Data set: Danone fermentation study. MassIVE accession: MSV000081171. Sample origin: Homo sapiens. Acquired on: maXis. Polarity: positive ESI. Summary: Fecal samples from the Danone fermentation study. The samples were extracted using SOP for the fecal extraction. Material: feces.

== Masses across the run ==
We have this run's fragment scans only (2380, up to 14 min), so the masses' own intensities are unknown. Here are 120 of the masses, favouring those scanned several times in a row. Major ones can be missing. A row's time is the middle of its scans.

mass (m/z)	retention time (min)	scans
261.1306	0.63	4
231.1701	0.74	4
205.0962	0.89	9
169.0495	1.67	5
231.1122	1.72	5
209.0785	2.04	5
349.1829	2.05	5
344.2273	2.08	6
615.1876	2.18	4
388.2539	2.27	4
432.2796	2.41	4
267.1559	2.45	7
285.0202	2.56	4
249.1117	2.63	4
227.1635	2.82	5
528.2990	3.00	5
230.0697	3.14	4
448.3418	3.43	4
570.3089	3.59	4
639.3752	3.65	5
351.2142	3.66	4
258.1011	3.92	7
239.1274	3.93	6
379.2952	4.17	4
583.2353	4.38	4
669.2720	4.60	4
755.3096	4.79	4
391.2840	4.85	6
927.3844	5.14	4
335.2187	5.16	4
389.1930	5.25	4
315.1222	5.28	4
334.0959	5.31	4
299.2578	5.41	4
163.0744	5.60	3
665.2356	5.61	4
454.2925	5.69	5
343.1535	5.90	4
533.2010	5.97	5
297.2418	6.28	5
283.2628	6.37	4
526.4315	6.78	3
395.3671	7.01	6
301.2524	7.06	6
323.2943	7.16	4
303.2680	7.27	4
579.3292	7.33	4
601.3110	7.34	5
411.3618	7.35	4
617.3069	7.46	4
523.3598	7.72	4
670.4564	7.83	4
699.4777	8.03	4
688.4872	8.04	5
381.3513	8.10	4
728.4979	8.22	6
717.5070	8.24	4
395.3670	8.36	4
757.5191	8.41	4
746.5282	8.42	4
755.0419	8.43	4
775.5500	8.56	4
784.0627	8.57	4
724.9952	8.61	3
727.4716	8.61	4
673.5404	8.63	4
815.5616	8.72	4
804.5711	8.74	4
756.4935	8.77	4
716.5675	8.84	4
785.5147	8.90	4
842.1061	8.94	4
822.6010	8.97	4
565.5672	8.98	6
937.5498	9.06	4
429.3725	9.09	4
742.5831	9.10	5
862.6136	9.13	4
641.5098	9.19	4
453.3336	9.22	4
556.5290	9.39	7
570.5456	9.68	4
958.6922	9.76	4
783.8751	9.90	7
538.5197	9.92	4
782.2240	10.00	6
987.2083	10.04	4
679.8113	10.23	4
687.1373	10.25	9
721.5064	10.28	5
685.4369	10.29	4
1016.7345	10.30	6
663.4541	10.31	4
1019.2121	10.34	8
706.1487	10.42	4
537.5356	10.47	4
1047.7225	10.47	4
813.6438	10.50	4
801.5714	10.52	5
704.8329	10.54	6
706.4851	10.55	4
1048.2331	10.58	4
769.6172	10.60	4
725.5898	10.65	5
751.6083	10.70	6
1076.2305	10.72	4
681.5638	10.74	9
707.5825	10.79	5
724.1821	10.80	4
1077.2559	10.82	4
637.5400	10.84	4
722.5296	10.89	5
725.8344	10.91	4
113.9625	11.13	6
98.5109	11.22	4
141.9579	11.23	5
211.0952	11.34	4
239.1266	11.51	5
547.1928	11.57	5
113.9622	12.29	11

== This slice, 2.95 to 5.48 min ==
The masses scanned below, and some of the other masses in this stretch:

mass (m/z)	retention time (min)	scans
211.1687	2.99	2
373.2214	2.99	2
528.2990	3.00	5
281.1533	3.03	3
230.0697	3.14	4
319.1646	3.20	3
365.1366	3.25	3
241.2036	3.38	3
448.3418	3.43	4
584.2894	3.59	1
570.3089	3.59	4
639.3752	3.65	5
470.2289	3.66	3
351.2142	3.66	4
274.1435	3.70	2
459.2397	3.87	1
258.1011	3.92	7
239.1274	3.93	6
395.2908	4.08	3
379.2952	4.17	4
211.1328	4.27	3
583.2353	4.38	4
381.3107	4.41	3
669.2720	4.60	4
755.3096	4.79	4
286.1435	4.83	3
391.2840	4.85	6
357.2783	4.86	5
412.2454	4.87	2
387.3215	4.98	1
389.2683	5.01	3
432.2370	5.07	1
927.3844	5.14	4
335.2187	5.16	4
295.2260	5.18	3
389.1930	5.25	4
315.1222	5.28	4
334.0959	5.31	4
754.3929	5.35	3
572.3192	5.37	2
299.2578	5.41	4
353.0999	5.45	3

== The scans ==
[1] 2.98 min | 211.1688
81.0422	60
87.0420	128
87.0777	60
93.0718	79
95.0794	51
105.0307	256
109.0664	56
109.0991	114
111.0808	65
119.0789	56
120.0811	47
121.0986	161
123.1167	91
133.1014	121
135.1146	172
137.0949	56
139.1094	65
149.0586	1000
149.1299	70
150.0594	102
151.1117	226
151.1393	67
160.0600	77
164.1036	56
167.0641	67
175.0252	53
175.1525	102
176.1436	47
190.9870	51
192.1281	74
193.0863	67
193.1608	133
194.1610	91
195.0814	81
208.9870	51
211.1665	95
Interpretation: Ion formula probably C13H23O2+. Some main peaks are unassigned, so the spectrum may be mixed.

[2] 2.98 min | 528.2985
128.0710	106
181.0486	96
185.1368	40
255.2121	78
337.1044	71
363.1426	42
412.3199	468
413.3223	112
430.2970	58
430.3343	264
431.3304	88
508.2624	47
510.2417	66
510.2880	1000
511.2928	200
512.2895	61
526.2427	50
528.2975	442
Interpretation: The ion is C27H46NO7S+.

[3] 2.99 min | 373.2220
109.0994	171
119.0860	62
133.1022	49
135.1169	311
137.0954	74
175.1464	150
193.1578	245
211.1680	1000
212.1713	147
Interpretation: C19H33O7+; most likely C19H32O7 as [M+H]+. No structure assigned. This scan alone may not settle the call. Estimated probability 0.74.
Peak assignments:
  211.1680 = C13H23O2+
  193.1578 = C13H21O+
  175.1464 = C13H19+
  137.0954 = C9H13O+
  135.1169 = C10H15+

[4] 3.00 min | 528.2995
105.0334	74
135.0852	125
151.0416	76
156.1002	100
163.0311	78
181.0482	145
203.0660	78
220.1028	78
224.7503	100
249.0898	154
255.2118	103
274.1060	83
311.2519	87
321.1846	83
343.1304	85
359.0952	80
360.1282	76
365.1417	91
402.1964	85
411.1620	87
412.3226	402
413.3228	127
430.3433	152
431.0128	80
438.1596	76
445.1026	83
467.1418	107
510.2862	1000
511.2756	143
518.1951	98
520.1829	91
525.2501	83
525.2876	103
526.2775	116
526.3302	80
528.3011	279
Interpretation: Ion formula probably C27H46NO7S+. Estimated probability 0.55.
Peak assignments:
  528.3011 = C27H46NO7S+ precursor
  510.2862 = C27H44NO6S+ loss of H2O
  413.3228 = C24H45O5+
  412.3226 = C24H46NO2S+
  274.1060 = C15H16NO4+
  255.2118 = C16H31S+
  249.0898 = C17H13O2+
  181.0482 = C9H9O4+
  156.1002 = C8H14NO2+
  151.0416 = C5H11O3S+
  105.0334 = C7H5O+

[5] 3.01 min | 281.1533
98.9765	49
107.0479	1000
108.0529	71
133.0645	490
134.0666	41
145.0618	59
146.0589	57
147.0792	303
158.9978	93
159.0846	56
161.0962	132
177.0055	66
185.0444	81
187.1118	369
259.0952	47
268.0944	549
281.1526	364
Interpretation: Ion formula probably C19H21O2+. Estimated probability 0.70.
Structure candidates, most likely first:
  0.19 4-[7-(4-hydroxyphenyl)hepta-1,6-dienyl]phenol, Oc1ccc(C=CCCCC=Cc2ccc(O)cc2)cc1 as [M+H]+
  0.11 1,7-bis(4-hydroxyphenyl)-(6E)-6-hepten-3-ol, Oc1ccc(C=CCCC(O)CCc2ccc(O)cc2)cc1 as [M+H-H2O]+
  0.70 something else
Peak assignments:
  281.1526 = C19H21O2+ precursor
  147.0792 = C10H11O+
  133.0645 = C9H9O+
  107.0479 = C7H7O+

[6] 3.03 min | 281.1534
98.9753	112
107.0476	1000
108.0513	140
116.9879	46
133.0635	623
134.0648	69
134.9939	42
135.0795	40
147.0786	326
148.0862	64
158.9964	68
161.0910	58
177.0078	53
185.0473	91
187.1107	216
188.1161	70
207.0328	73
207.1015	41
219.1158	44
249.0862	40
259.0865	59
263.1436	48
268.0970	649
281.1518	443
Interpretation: The ion is C19H21O2+. This scan alone may not settle the call. Estimated probability 0.96.
Peak assignments:
  281.1518 = C19H21O2+ precursor
  219.1158 = C17H15+ loss of C2H6O2
  187.1107 = C13H15O+ loss of C6H6O
  147.0786 = C10H11O+
  135.0795 = C9H11O+
  133.0635 = C9H9O+
  107.0476 = C7H7O+

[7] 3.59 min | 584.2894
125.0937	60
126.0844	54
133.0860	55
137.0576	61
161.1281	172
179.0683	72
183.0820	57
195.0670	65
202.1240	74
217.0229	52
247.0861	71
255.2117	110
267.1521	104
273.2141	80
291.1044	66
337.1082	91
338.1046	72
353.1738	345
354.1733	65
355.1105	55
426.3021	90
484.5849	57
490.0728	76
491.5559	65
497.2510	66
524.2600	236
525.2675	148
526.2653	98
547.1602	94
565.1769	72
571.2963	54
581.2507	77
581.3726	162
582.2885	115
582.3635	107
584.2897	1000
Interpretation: By mass alone: 161.1281 C7H17N2O2+. Formula: undetermined. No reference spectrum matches.

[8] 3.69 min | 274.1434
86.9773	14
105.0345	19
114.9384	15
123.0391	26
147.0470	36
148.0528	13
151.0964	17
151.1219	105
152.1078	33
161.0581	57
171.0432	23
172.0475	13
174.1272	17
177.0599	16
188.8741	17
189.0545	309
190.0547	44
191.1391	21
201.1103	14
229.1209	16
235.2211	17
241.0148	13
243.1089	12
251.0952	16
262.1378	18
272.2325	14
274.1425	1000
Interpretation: The ion is C16H20NO3+. Estimated probability 0.99.
Peak assignments:
  274.1425 = C16H20NO3+ precursor
  229.1209 = C15H17O2+ loss of CH3NO
  189.0545 = C11H9O3+ loss of C5H11N
  174.1272 = C12H16N+
  171.0432 = C11H7O2+
  161.0581 = C10H9O2+

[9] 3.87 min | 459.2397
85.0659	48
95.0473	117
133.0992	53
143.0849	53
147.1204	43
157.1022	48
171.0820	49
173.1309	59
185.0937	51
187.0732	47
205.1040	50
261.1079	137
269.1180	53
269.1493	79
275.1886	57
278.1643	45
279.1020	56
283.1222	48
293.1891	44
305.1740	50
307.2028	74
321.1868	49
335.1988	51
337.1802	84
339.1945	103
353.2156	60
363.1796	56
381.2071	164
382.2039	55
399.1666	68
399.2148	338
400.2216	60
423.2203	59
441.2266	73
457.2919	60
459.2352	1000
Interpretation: Ion formula probably C26H35O7+. This scan alone may not settle the call.

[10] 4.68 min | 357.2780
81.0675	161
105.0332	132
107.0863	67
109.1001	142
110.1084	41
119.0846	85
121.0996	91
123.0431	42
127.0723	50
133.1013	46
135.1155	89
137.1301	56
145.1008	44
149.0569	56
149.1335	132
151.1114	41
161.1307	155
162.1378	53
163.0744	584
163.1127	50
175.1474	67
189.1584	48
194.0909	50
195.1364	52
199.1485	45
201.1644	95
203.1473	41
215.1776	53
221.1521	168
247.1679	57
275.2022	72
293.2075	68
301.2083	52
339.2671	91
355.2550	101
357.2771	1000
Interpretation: The ion is C24H37O2+. Estimated probability 0.95.
Peak assignments:
  357.2771 = C24H37O2+ precursor
  339.2671 = C24H35O+ loss of H2O
  247.1679 = C16H23O2+
  221.1521 = C14H21O2+
  215.1776 = C16H23+
  195.1364 = C12H19O2+
  175.1474 = C13H19+
  163.0744 = C10H11O2+
  161.1307 = C12H17+
  151.1114 = C10H15O+
  145.1008 = C11H13+
  135.1155 = C10H15+
  133.1013 = C10H13+
  123.0431 = C7H7O2+
  121.0996 = C9H13+
  119.0846 = C9H11+
  109.1001 = C8H13+
  105.0332 = C7H5O+

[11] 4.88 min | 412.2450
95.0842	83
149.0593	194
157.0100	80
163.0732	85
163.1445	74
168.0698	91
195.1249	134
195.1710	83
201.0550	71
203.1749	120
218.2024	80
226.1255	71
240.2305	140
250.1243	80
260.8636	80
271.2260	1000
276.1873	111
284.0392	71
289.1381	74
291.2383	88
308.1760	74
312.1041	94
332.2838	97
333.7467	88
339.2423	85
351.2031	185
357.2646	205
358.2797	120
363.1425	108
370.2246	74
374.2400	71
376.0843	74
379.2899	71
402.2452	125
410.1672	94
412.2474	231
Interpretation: Lipid: LPE 13:0 (C18H38NO7P, [M+H]+).
Peak assignments:
  412.2474 = C18H39NO7P+ precursor
  271.2260 = C16H31O3+
  240.2305 = C15H30NO+
  195.1249 = C11H17NO2+•
  149.0593 = C9H9O2+
  95.0842 = C7H11+

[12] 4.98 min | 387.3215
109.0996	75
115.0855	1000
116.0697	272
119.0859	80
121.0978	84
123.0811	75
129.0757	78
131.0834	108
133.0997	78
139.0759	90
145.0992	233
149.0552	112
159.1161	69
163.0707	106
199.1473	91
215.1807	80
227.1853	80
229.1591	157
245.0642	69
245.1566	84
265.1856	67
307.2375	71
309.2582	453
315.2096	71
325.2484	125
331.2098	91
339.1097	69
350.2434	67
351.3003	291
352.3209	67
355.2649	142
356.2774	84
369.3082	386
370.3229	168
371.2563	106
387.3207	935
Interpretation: The ion is C21H43N2O4+. Estimated probability 0.91.
Peak assignments:
  387.3207 = C21H43N2O4+ precursor
  369.3082 = C21H41N2O3+ loss of H2O
  356.2774 = C20H38NO4+ loss of CH5N
  307.2375 = C18H31N2O2+
  199.1473 = C15H19+
  163.0707 = C5H11N2O4+
  159.1161 = C12H15+
  149.0552 = C4H9N2O4+
  133.0997 = C10H13+
  116.0697 = C5H10NO2+
  115.0855 = C5H11N2O+
  109.0996 = C8H13+

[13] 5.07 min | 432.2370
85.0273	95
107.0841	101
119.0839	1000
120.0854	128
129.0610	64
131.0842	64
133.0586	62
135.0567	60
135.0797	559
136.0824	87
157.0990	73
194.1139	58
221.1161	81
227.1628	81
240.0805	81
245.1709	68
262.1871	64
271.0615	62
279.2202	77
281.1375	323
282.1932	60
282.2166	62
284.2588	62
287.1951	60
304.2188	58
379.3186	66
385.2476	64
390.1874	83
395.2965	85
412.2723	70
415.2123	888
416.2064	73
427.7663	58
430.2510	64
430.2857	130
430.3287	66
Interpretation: The ion is C24H34NO6+. Estimated probability 0.94.
Peak assignments:
  390.1874 = C21H28NO6+ loss of C3H6
  281.1375 = C15H21O5+
  227.1628 = C13H23O3+
  221.1161 = C13H17O3+
  135.0797 = C9H11O+
  131.0842 = C10H11+
  119.0839 = C9H11+
  107.0841 = C8H11+
  85.0273 = C4H5O2+

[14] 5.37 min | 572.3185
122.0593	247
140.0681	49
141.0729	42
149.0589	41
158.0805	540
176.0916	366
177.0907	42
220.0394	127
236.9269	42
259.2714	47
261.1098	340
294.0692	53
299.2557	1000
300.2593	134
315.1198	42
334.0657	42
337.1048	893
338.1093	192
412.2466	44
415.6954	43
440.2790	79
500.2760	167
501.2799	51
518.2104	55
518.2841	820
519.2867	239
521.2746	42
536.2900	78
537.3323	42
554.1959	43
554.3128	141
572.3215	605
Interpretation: Losses from the precursor: 3 H2O to 518.2841. By mass alone: 158.0805 C7H12NO3+, 122.0593 C7H8NO+. Formula: undetermined. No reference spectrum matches.

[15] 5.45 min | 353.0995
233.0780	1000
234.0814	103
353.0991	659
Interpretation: C18H18NaO6+; most likely C18H18O6 as [M+Na]+. No structure assigned. Estimated probability 0.98.
Structure candidates for C18H18O6 [M+Na]+, most likely first:
  0.15 4-(2-hydroxybenzoyl)oxybutyl 2-hydroxybenzoate, O=C(OCCCCOC(=O)c1ccccc1O)c1ccccc1O (in silico)
  0.05 3-(2-hydroxybenzoyl)oxybutyl 2-hydroxybenzoate, CC(CCOC(=O)c1ccccc1O)OC(=O)c1ccccc1O
  0.80 something else
Peak assignments:
  353.0991 = C18H18NaO6+ precursor
  233.0780 = C11H14NaO4+

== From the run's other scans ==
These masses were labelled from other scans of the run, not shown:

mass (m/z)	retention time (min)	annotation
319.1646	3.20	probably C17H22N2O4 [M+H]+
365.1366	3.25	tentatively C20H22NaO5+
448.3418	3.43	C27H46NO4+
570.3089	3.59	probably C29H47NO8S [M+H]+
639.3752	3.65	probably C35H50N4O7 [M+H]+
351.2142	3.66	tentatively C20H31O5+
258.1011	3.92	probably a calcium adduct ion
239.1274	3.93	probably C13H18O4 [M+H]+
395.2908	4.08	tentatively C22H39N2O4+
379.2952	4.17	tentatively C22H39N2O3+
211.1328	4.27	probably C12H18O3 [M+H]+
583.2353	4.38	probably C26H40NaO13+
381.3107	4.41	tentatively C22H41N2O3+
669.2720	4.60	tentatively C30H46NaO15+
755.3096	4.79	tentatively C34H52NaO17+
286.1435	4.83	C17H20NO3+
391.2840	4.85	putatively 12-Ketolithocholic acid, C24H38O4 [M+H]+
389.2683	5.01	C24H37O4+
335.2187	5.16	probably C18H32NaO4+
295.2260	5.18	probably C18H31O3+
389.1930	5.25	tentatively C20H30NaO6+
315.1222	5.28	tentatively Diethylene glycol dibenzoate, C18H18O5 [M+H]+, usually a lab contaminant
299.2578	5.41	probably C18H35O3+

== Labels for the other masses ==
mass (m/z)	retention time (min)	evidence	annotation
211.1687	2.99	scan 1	tentatively C13H23O2+ (the spectrum may be mixed)
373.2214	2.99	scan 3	probably C19H32O7 [M+H]+
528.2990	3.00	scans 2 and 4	probably C27H46NO7S+
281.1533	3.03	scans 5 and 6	tentatively C19H21O2+
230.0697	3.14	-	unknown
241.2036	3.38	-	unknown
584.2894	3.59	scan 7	unknown
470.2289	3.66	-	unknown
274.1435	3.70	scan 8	C16H20NO3+
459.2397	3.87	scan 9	tentatively C26H35O7+
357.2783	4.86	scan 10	C24H37O2+
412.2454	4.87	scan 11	LPE 13:0, C18H38NO7P [M+H]+
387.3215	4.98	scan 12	C21H43N2O4+
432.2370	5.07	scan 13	C24H34NO6+
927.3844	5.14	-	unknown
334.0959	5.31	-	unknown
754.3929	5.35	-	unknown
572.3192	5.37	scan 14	unknown
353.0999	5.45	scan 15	probably C18H18O6 [M+Na]+